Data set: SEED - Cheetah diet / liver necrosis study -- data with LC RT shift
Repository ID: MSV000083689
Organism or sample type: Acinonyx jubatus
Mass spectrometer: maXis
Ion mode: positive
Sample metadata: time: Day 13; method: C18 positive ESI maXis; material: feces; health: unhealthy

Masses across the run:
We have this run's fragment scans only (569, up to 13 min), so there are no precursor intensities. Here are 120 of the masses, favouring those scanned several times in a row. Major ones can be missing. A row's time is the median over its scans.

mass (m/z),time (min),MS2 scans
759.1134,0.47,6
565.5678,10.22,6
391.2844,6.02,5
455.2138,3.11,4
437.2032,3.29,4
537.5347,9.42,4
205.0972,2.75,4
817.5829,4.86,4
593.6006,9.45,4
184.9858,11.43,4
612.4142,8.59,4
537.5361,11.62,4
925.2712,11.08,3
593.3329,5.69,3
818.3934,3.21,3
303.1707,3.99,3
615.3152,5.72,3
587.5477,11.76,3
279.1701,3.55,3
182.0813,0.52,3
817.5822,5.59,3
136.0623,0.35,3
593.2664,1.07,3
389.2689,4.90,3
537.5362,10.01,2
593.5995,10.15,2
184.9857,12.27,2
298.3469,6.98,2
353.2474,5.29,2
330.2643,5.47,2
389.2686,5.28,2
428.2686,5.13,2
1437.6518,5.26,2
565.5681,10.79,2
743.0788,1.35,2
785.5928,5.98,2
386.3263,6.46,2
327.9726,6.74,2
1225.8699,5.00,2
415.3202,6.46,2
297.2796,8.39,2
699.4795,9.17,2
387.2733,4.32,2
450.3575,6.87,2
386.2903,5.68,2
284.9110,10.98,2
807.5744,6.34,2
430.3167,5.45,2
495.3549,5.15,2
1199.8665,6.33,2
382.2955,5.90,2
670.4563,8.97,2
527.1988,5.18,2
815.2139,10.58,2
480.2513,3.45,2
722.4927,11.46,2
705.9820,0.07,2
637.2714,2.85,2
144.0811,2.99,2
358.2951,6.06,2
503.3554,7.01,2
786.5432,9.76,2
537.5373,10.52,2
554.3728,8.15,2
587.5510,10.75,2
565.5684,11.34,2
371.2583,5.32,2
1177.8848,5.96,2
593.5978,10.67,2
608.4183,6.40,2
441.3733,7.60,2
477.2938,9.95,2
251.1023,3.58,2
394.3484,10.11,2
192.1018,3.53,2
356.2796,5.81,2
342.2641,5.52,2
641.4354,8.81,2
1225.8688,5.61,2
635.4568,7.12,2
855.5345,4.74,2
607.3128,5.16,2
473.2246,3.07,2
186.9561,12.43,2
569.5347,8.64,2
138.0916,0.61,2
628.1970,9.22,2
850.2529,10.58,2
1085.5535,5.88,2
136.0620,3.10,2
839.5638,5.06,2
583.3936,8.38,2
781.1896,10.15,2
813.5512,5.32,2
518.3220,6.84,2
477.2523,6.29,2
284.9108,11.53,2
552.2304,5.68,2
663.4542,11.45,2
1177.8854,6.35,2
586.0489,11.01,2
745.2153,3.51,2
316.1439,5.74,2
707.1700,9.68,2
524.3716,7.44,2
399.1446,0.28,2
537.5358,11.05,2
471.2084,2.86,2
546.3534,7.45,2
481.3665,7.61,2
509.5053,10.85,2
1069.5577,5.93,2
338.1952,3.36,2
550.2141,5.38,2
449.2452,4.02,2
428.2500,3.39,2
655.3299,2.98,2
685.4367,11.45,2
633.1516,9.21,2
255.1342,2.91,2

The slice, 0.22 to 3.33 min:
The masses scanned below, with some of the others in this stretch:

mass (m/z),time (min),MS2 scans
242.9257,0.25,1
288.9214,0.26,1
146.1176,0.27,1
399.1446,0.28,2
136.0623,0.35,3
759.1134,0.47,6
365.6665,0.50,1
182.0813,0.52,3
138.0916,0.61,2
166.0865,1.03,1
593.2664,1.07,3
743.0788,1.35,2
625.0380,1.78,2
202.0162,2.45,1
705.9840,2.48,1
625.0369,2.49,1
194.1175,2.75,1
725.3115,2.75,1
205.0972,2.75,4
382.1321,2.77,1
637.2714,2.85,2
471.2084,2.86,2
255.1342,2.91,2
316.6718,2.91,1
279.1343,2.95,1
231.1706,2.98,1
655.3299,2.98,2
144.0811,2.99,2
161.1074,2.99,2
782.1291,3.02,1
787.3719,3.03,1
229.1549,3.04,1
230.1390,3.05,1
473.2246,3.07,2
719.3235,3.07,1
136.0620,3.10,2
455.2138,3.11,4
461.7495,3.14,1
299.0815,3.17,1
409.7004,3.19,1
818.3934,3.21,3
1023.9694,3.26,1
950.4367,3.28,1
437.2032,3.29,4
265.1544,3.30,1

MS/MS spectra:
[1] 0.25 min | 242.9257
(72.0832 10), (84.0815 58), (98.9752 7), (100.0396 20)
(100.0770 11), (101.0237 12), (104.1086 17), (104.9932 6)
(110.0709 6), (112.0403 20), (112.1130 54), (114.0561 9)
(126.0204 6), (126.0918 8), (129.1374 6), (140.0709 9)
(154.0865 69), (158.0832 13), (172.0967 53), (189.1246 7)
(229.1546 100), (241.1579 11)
Unknown.

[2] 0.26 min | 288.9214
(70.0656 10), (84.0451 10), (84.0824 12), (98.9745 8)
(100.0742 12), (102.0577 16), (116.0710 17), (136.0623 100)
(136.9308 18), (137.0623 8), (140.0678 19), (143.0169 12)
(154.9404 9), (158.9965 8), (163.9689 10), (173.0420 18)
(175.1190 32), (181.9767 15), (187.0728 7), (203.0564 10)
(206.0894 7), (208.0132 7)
By mass alone: 84.0451 C4H6NO+, 70.0656 C4H8N+.

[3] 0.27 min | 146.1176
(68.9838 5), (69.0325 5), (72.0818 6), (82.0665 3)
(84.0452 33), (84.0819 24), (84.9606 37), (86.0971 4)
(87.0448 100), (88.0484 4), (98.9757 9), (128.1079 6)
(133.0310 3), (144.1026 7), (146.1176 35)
Ion formula C7H16NO2+; adduct and structure open. A better scan would help confirm this.
Peak formulas, by exact mass:
- 72.0818 = C4H10N+ loss of C3H6O2
- 84.0452 = C4H6NO+
- 84.0819 = C5H10N+ loss of C2H6O2
- 87.0448 = C4H7O2+ loss of C3H9N
- 128.1079 = C7H14NO+ loss of H2O
- 146.1176 = C7H16NO2+ precursor

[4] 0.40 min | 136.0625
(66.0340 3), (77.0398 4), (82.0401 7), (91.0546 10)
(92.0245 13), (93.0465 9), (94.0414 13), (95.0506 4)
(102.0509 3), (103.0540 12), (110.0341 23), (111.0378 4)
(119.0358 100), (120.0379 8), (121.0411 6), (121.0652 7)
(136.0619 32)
Ion formula C5H6N5+; adduct and structure open. A better scan would help confirm this.
Peak formulas, by exact mass:
- 82.0401 = C3H4N3+ loss of C2H2N2
- 92.0245 = C4H2N3+ loss of CH4N2
- 119.0358 = C5H3N4+ loss of NH3
- 136.0619 = C5H6N5+ precursor

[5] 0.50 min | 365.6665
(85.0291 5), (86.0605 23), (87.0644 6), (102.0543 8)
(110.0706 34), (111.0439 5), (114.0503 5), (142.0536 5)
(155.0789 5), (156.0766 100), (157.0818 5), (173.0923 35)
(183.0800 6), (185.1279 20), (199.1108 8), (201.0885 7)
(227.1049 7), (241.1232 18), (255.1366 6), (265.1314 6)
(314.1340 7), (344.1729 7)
By mass alone: 156.0766 C6H10N3O2+, 86.0605 C4H8NO+, 85.0291 C4H5O2+.

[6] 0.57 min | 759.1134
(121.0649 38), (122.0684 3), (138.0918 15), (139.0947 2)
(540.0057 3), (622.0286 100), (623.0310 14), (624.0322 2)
By mass alone: 138.0918 C8H12NO+, 121.0649 C8H9O+.

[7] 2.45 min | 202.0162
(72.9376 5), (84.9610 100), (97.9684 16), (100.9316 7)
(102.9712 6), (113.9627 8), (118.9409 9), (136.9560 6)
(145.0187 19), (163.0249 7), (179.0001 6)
Likely inorganic or metal-containing ion.

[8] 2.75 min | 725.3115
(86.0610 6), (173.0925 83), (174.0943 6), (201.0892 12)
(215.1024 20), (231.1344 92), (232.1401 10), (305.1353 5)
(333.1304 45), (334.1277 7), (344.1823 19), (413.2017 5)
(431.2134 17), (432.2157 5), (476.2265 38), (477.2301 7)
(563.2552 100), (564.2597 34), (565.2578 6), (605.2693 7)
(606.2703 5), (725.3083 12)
Ion formula probably C29H49N4O17+.
Peak formulas, by exact mass:
- 86.0610 = C4H8NO+
- 173.0925 = C7H13N2O3+
- 201.0892 = C11H11N3O+•
- 215.1024 = C9H15N2O4+
- 231.1344 = C10H19N2O4+
- 305.1353 = C12H21N2O7+
- 333.1304 = C13H21N2O8+
- 344.1823 = C15H26N3O6+
- 413.2017 = C17H33O11+
- 605.2693 = C25H41N4O13+
- 606.2703 = C22H44N3O16+
- 725.3083 = C29H49N4O17+ precursor

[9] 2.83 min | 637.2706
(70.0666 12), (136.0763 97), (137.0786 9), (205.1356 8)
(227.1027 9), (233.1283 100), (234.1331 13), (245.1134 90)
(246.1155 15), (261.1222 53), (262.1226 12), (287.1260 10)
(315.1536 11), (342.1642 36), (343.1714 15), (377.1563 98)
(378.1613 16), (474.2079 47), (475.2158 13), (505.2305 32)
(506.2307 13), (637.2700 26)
Ion C29H41N4O12+, likely [M+H]+ of C29H40N4O12; structure open. Likely class: Carboxylic acids and derivatives.
Peak formulas, by exact mass:
- 136.0763 = C8H10NO+
- 227.1027 = C10H15N2O4+
- 233.1283 = C13H17N2O2+
- 245.1134 = C10H17N2O5+
- 377.1563 = C15H25N2O9+
- 474.2079 = C20H32N3O10+
- 475.2158 = C20H33N3O10+•
- 505.2305 = C24H33N4O8+
- 506.2307 = C28H32N3O6+
- 637.2700 = C29H41N4O12+ precursor

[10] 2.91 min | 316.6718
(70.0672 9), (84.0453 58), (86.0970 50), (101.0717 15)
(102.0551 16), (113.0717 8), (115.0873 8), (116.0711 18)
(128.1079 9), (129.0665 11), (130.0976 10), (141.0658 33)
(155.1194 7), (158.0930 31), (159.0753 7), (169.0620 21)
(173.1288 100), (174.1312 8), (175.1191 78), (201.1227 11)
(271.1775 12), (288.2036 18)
By mass alone: 116.0711 C5H10NO2+, 115.0873 C5H11N2O+, 113.0717 C5H9N2O+, 102.0551 C4H8NO2+, 101.0717 C4H9N2O+, 86.0970 C5H12N+.

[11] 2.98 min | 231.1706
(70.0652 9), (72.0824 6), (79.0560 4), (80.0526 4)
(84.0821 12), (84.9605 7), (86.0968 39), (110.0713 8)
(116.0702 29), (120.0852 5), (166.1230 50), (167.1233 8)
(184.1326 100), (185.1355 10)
Ion C11H23N2O3+, likely [M+H]+ of C11H22N2O3; structure open. Likely class: Carboxylic acids and derivatives. A better scan would help confirm this.
Peak formulas, by exact mass:
- 70.0652 = C4H8N+
- 86.0968 = C5H12N+
- 116.0702 = C5H10NO2+
- 166.1230 = C10H16NO+
- 184.1326 = C10H18NO2+ loss of CH5NO

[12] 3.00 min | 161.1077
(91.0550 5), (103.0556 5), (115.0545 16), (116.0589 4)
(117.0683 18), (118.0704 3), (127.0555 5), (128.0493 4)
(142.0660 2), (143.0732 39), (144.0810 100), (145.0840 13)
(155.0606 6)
Likely Tryptamine, NCCc1c[nH]c2ccccc12 (C10H12N2, [M+H]+). Likely class: Indoles and derivatives.
Candidates for C10H12N2 [M+H]+, with the chance of each:
- 83% Tryptamine, NCCc1c[nH]c2ccccc12
- 17% not listed
Peak formulas, by exact mass:
- 91.0550 = C7H7+ loss of C3H6N2
- 115.0545 = C9H7+ loss of CH6N2
- 143.0732 = C10H9N+•
- 144.0810 = C10H10N+ loss of NH3

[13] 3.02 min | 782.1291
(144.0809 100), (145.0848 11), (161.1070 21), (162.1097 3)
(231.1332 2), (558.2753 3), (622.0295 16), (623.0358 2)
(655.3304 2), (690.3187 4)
By mass alone: 161.1070 C10H13N2+, 144.0809 C10H10N+.

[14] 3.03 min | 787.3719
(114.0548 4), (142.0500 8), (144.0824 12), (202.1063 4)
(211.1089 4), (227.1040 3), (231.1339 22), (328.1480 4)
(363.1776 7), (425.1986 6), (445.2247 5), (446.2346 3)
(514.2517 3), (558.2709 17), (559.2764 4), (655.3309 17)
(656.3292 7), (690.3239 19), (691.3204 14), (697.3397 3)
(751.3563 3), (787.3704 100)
Neutral losses: C5H8O4 to 655.3309. By mass alone: 142.0500 C6H8NO3+, 114.0548 C5H8NO2+.

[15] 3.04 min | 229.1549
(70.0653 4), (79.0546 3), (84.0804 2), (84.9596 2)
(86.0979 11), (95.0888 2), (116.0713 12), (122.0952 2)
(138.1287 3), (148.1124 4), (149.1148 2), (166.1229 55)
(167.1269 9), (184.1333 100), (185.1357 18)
Ion C11H21N2O3+, likely [M+H]+ of C11H20N2O3; structure open. Likely class: Carboxylic acids and derivatives.
Peak formulas, by exact mass:
- 70.0653 = C4H8N+
- 116.0713 = C5H10NO2+
- 148.1124 = C10H14N+
- 166.1229 = C10H16NO+ loss of CH5NO2
- 184.1333 = C10H18NO2+ loss of CH3NO

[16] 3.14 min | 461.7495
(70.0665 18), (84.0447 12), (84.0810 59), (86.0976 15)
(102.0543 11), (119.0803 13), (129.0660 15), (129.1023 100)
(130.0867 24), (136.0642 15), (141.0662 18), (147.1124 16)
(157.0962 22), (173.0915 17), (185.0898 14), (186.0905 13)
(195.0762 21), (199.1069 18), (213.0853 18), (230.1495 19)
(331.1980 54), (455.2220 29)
By mass alone: 147.1124 C6H15N2O2+, 141.0662 C6H9N2O2+, 130.0867 C6H12NO2+, 129.0660 C5H9N2O2+, 84.0810 C5H10N+, 84.0447 C4H6NO+.

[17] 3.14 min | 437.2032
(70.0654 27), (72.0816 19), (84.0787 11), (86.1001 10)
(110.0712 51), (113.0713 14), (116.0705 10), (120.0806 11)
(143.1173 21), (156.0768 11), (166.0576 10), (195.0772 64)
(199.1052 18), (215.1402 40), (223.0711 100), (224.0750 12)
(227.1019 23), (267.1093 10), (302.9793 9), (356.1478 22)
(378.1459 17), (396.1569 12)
Ion C20H29N4O7+, likely [M+H]+ of C20H28N4O7; structure open. A better scan would help confirm this.
Peak formulas, by exact mass:
- 70.0654 = C4H8N+
- 72.0816 = C4H10N+
- 110.0712 = C5H8N3+
- 113.0713 = C5H9N2O+
- 116.0705 = C5H10NO2+
- 120.0806 = C8H10N+
- 143.1173 = C7H15N2O+
- 156.0768 = C6H10N3O2+
- 195.0772 = C9H11N2O3+
- 215.1402 = C10H19N2O3+
- 223.0711 = C10H11N2O4+
- 267.1093 = C11H15N4O4+
- 356.1478 = C18H20N4O4+•

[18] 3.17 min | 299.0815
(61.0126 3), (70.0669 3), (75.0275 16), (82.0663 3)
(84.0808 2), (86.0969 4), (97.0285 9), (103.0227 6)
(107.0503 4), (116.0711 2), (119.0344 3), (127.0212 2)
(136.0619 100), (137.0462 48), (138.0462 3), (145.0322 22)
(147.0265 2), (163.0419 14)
Ion formula C11H15N4O4S+; adduct and structure open.

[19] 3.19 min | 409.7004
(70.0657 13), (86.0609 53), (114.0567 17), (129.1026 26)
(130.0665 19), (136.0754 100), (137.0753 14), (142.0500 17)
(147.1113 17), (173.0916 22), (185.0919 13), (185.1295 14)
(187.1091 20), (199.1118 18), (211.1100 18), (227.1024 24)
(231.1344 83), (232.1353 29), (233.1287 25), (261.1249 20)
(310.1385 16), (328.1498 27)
By mass alone: 173.0916 C7H13N2O3+, 142.0500 C6H8NO3+, 129.1026 C6H13N2O+, 86.0609 C4H8NO+, 70.0657 C4H8N+.

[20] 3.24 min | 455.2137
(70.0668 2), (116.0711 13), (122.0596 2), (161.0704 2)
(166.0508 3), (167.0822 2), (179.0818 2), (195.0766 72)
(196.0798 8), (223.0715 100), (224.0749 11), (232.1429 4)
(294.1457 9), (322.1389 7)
Ion formula probably C20H31N4O8+. This ion alone may not settle the call.
Peak formulas, by exact mass:
- 116.0711 = C5H10NO2+
- 195.0766 = C9H11N2O3+
- 223.0715 = C10H11N2O4+
- 294.1457 = C14H20N3O4+
- 322.1389 = C15H20N3O5+

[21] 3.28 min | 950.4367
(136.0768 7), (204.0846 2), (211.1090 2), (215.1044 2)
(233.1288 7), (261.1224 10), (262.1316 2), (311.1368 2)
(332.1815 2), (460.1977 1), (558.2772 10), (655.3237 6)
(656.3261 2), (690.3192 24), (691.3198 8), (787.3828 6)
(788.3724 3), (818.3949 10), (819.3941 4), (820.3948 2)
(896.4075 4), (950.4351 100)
Neutral losses: 3 H2O to 896.4075, C5H8O4 to 818.3949.

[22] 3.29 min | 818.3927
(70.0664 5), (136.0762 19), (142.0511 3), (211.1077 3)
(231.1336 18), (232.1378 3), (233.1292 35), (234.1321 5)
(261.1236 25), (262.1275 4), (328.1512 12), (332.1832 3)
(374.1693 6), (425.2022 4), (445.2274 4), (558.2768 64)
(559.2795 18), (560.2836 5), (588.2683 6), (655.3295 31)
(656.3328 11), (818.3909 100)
Ion formula probably C38H56N7O13+.
Peak formulas, by exact mass:
- 136.0762 = C8H10NO+
- 211.1077 = C10H15N2O3+
- 231.1336 = C10H19N2O4+
- 233.1292 = C13H17N2O2+
- 261.1236 = C14H17N2O3+
- 558.2768 = C24H40N5O10+
- 655.3295 = C29H47N6O11+
- 818.3909 = C38H56N7O13+ precursor

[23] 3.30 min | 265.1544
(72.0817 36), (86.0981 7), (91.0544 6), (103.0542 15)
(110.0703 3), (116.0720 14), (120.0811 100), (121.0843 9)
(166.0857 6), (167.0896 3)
Tentatively 2-(5-aminopentanoylamino)-3-phenylpropanoic acid, NCCCCC(=O)NC(Cc1ccccc1)C(=O)O (C14H20N2O3, [M+H]+). Likely class: Carboxylic acids and derivatives. A better scan would help confirm this.
Candidates for C14H20N2O3 [M+H]+, with the chance of each:
- 69% 2-(5-aminopentanoylamino)-3-phenylpropanoic acid, NCCCCC(=O)NC(Cc1ccccc1)C(=O)O
- 31% not listed
Peak formulas, by exact mass:
- 72.0817 = C4H10N+
- 91.0544 = C7H7+
- 103.0542 = C8H7+
- 120.0811 = C8H10N+
- 166.0857 = C9H12NO2+ loss of C5H9NO

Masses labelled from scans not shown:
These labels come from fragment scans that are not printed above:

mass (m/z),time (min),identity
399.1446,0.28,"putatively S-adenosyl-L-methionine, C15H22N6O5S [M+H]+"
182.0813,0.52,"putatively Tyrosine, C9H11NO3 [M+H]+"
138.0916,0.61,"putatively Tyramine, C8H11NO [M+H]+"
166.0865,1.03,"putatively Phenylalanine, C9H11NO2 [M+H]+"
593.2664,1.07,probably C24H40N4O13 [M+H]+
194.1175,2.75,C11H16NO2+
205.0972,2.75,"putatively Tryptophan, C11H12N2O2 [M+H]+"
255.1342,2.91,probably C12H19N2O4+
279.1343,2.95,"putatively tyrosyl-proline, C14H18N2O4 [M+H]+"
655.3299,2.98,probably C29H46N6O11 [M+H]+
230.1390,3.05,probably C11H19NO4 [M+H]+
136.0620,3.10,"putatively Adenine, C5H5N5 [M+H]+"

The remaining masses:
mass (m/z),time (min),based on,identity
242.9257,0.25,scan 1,unknown
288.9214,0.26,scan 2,unknown
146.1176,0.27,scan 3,probably C7H16NO2+
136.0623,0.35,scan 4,probably C5H6N5+
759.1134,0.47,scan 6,unknown
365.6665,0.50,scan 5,unknown
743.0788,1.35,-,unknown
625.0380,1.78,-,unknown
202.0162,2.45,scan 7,probably an inorganic or metal-containing ion
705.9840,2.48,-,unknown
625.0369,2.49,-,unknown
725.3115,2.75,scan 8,tentatively C29H49N4O17+
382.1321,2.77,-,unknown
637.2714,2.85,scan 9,probably C29H40N4O12 [M+H]+
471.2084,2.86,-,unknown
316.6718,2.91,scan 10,unknown
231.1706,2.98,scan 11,probably C11H22N2O3 [M+H]+
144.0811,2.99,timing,probably [M+H-NH3]+ of the molecule that gives 161.1074 (likely Tryptamine)
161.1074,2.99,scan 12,"likely Tryptamine, C10H12N2 [M+H]+"
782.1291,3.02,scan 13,unknown
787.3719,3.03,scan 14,unknown
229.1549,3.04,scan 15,probably C11H20N2O3 [M+H]+
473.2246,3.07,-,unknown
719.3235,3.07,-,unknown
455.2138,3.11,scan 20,tentatively C20H31N4O8+
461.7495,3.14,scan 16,unknown
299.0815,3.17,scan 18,probably C11H15N4O4S+
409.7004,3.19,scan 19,unknown
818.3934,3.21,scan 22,tentatively C38H56N7O13+
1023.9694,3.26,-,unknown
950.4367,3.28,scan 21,unknown
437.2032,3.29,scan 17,probably C20H28N4O7 [M+H]+
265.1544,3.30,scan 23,"tentatively 2-(5-aminopentanoylamino)-3-phenylpropanoic acid, C14H20N2O3 [M+H]+"

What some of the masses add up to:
- At 2.99 min, 2 masses probably come from one molecule, likely Tryptamine (C10H12N2): 161.1074 [M+H]+ and 144.0811 [M+H-NH3]+.